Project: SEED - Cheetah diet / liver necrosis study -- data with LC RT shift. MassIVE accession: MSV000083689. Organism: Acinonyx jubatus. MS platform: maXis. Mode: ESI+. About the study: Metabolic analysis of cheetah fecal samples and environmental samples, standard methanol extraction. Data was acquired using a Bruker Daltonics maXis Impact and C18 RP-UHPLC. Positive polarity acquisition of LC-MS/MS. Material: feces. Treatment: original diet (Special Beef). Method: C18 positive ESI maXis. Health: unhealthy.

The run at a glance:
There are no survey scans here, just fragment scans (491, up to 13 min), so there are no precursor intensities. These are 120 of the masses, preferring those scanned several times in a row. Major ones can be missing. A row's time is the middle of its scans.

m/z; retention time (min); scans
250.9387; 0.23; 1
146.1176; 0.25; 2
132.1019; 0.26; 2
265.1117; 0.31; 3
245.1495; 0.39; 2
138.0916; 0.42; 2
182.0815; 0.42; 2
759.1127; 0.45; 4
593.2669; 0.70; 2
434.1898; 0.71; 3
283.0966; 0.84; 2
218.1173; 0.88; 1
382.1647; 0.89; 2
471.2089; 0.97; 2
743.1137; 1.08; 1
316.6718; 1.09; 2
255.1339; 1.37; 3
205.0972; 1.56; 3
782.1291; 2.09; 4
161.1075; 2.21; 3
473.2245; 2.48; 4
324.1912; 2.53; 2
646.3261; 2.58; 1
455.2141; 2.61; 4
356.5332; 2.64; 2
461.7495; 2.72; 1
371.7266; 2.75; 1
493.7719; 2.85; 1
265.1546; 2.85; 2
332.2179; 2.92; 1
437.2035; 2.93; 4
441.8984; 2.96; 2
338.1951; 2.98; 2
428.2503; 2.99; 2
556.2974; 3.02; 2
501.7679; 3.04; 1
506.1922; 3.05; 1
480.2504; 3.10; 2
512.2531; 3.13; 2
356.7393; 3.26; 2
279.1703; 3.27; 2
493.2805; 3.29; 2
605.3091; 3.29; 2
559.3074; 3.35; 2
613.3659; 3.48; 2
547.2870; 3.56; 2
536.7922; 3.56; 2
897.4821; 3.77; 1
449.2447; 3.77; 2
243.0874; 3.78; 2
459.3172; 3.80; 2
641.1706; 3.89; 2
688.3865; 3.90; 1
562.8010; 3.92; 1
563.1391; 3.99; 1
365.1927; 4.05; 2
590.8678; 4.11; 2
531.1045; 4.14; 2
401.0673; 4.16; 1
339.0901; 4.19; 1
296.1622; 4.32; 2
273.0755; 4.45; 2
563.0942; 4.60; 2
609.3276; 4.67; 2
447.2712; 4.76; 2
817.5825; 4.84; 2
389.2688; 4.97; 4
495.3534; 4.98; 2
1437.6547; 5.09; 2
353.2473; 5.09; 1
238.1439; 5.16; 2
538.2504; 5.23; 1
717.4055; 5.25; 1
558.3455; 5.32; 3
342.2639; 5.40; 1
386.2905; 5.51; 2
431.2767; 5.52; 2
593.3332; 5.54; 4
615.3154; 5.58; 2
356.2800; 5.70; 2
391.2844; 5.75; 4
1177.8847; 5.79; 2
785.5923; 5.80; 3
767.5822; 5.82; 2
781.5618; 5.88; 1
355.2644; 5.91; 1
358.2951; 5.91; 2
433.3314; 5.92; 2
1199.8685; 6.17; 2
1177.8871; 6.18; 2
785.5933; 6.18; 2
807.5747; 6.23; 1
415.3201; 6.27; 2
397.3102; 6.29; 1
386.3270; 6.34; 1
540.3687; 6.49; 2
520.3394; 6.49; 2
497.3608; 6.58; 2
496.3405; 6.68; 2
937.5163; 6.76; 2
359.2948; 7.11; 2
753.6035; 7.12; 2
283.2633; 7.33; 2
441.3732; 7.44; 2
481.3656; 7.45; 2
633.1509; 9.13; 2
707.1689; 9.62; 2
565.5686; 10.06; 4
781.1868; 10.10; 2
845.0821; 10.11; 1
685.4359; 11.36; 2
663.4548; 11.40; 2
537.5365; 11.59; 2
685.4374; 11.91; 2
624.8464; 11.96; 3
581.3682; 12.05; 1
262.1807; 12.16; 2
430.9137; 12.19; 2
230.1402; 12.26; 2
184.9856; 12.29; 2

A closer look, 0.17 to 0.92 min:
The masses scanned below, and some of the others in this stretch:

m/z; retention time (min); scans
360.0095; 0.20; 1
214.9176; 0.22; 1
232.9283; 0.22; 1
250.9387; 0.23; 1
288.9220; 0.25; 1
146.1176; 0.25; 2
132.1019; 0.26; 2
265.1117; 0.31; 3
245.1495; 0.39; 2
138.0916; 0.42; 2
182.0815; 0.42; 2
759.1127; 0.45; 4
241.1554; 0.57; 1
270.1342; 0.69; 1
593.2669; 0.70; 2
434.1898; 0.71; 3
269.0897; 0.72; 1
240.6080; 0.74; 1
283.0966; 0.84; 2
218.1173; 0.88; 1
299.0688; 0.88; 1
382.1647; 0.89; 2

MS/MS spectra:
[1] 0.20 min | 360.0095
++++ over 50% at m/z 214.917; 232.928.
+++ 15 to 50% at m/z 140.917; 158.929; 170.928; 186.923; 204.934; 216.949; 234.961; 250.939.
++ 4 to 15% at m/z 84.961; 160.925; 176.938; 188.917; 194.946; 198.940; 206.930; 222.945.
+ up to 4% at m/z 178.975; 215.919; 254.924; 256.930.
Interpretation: Reads as inorganic or metal-containing ion.

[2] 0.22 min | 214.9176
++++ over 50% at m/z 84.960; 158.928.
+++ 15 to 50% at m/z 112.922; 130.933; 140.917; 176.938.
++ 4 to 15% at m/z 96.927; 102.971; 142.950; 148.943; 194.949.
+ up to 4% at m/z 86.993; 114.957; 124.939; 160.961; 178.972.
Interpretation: Reads as inorganic or metal-containing ion.

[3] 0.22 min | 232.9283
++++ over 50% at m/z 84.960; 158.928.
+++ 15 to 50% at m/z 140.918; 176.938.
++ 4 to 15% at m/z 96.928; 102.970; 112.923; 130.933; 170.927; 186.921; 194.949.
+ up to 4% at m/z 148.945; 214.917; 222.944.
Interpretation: Reads as inorganic or metal-containing ion.

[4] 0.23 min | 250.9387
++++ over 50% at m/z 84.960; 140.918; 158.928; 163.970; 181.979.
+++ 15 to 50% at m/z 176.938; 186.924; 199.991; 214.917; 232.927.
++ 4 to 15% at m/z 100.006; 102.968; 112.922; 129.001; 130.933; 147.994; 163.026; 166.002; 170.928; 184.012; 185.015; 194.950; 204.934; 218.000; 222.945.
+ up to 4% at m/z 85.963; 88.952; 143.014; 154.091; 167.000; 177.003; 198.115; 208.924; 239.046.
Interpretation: Reads as inorganic or metal-containing ion.

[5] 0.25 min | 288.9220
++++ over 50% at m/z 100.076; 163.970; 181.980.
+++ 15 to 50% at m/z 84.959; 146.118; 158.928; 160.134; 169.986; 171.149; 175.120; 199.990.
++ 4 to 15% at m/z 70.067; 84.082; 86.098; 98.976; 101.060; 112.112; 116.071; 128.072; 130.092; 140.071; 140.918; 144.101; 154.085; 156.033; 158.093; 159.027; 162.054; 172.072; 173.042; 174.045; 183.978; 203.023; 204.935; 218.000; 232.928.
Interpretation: Unknown.

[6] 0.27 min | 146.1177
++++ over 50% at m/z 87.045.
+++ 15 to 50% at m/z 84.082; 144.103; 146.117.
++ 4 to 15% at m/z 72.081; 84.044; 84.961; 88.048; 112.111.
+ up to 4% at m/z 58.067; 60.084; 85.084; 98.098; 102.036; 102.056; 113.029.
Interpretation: Tentatively Acetylcholine, CC(=O)OCC[N+](C)(C)C (C7H16NO2, [M]+).
Annotated peaks:
- m/z 72.081 C4H10N+ loss of C3H6O2
- m/z 84.044 C4H6NO+
- m/z 84.082 C5H10N+ loss of C2H6O2
- m/z 87.045 C4H7O2+ loss of C3H9N
- m/z 146.117 C7H16NO2+ precursor
Ranked candidates for C7H16NO2 [M]+:
- Acetylcholine, CC(=O)OCC[N+](C)(C)C, p=56%
- Deoxycarnitine, C[N+](C)(C)CCCC(=O)O, p=9%
- none of these, p=35%

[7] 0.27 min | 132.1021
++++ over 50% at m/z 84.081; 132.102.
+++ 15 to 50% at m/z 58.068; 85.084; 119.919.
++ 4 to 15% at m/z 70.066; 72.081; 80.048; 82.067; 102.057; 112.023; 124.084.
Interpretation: Ion formula C6H14NO2+; adduct and structure open. A better scan would help confirm this.
Annotated peaks:
- m/z 70.066 C4H8N+ loss of C2H6O2
- m/z 72.081 C4H10N+ loss of C2H4O2
- m/z 84.081 C5H10N+ loss of CH4O2
- m/z 132.102 C6H14NO2+ precursor

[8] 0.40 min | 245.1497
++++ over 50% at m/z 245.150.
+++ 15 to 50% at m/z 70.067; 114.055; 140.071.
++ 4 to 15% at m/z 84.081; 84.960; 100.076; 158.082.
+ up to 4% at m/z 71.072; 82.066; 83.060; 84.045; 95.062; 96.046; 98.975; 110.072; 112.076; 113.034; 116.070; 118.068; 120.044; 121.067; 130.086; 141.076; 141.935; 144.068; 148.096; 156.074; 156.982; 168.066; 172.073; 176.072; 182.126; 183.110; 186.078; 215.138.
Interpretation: Likely formula C11H21N2O4 ([M]+, ion C11H21N2O4+). Likely class: Carboxylic acids and derivatives.
Annotated peaks:
- m/z 82.066 C5H8N+
- m/z 83.060 C4H7N2+
- m/z 84.045 C4H6NO+
- m/z 84.081 C5H10N+
- m/z 100.076 C5H10NO+
- m/z 112.076 C6H10NO+
- m/z 113.034 C4H5N2O2+
- m/z 114.055 C5H8NO2+
- m/z 116.070 C5H10NO2+
- m/z 120.044 C7H6NO+
- m/z 130.086 C6H12NO2+
- m/z 140.071 C7H10NO2+
- m/z 158.082 C7H12NO3+ loss of C4H9NO
- m/z 168.066 C8H10NO3+
- m/z 245.150 C11H21N2O4+ precursor
Ranked candidates for C11H21N2O4 [M]+:
- C[N+](C)(C)C(CO)C(=O)N1CCCC1C(=O)O (in silico), p=18%
- none of these, p=82%

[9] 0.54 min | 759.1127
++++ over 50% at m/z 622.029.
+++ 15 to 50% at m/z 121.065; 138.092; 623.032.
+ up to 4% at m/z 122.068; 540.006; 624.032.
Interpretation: Fragments with one fitting formula: 138.092 C8H12NO+, 121.065 C8H9O+.

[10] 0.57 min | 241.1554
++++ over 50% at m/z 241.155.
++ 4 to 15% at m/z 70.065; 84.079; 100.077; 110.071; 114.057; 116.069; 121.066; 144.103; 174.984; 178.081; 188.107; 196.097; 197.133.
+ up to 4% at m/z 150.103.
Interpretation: Ion formula C12H21N2O3+; adduct and structure open. A better scan would help confirm this.

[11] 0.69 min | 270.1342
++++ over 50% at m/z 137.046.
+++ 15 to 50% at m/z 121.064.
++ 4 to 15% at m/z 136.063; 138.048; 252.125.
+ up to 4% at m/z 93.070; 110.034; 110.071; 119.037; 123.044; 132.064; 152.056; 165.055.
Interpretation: Ion formula C13H20NO5+; adduct and structure open. A better scan would help confirm this.

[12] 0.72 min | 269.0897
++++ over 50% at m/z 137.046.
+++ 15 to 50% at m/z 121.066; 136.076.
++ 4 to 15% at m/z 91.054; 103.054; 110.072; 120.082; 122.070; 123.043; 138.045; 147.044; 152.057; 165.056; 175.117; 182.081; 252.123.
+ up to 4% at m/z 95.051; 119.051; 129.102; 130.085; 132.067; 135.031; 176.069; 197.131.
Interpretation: Likely Inosine, O=c1nc[nH]c2c1ncn2C1OC(CO)C(O)C1O (C10H12N4O5, [M+H]+). Likely class: Purine nucleosides.
Annotated peaks:
- m/z 91.054 C7H7+
- m/z 103.054 C8H7+
- m/z 110.072 C5H8N3+
- m/z 121.066 C8H9O+
- m/z 123.043 C7H7O2+
- m/z 136.076 C8H10NO+
- m/z 137.046 C5H5N4O+ (*n1cnc2c(=O)nc[nH]c21)
- m/z 182.081 C9H12NO3+ loss of CHN3O2
Ranked candidates for C10H12N4O5 [M+H]+:
- Inosine, O=c1nc[nH]c2c1ncn2C1OC(CO)C(O)C1O, p=71%
- Allopurinol riboside, OCC1OC(n2ncc3c(O)ncnc32)C(O)C1O, p=13%
- none of these, p=16%

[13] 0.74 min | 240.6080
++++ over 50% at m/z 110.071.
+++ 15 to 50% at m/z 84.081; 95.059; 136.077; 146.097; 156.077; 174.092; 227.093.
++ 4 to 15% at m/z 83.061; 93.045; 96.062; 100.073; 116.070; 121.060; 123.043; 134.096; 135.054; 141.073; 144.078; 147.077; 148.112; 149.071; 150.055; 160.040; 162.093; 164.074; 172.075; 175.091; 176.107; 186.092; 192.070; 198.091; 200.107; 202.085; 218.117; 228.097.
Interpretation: No annotation.

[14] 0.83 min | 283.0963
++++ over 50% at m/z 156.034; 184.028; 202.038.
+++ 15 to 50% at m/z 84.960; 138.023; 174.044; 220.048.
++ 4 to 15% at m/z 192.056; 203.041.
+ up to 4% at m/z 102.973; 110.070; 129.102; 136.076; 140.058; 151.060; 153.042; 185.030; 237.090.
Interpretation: Likely calcium adduct ion: CaC11H19N2O4+.

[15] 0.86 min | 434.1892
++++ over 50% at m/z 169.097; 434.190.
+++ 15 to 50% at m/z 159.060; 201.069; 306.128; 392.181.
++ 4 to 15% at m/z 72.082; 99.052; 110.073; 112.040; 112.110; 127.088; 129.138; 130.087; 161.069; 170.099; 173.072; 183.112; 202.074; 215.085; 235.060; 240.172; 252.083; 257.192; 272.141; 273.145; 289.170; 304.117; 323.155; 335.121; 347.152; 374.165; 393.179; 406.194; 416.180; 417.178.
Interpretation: Likely formula C17H31N5O4S2 ([M+H]+, ion C17H32N5O4S2+). A better scan would help confirm this.
Annotated peaks:
- m/z 112.040 C5H6NO2+
- m/z 129.138 C7H17N2+
- m/z 130.087 C6H12NO2+
- m/z 159.060 C6H11N2OS+
- m/z 169.097 C8H13N2O2+
- m/z 183.112 C9H15N2O2+
- m/z 235.060 C10H9N3O4+•
- m/z 289.170 C12H25N4O2S+
- m/z 306.128 C15H20N3O2S+
- m/z 335.121 C12H23N4O3S2+ loss of C5H9NO
- m/z 406.194 C16H32N5O3S2+ loss of CO
- m/z 416.180 C17H30N5O3S2+ loss of H2O
- m/z 434.190 C17H32N5O4S2+ precursor

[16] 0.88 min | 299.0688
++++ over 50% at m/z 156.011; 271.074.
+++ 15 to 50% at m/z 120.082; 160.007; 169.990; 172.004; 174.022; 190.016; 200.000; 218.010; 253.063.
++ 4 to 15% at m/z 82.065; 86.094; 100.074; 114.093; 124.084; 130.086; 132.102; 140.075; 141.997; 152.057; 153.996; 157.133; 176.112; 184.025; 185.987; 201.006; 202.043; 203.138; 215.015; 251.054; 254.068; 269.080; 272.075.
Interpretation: Likely iron adduct ion: FeC11H19N2O4+.

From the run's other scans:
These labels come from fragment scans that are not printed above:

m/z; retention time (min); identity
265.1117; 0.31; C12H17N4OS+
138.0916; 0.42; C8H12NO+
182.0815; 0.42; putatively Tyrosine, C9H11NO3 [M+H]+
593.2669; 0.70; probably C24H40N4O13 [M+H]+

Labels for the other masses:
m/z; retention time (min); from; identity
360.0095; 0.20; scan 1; probably an inorganic or metal-containing ion
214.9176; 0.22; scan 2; probably an inorganic or metal-containing ion
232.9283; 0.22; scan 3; probably an inorganic or metal-containing ion
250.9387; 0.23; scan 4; probably an inorganic or metal-containing ion
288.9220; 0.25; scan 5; no label
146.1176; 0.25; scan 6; tentatively Acetylcholine, C7H16NO2 [M]+
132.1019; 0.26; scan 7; probably C6H14NO2+
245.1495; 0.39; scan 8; probably C11H21N2O4 [M]+
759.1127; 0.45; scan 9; no label
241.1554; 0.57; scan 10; probably C12H21N2O3+
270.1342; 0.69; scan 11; probably C13H20NO5+
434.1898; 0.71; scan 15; probably C17H31N5O4S2 [M+H]+
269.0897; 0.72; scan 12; likely Inosine, C10H12N4O5 [M+H]+
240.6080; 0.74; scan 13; no label
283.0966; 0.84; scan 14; probably a calcium adduct ion
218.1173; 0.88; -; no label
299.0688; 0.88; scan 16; probably an iron adduct ion
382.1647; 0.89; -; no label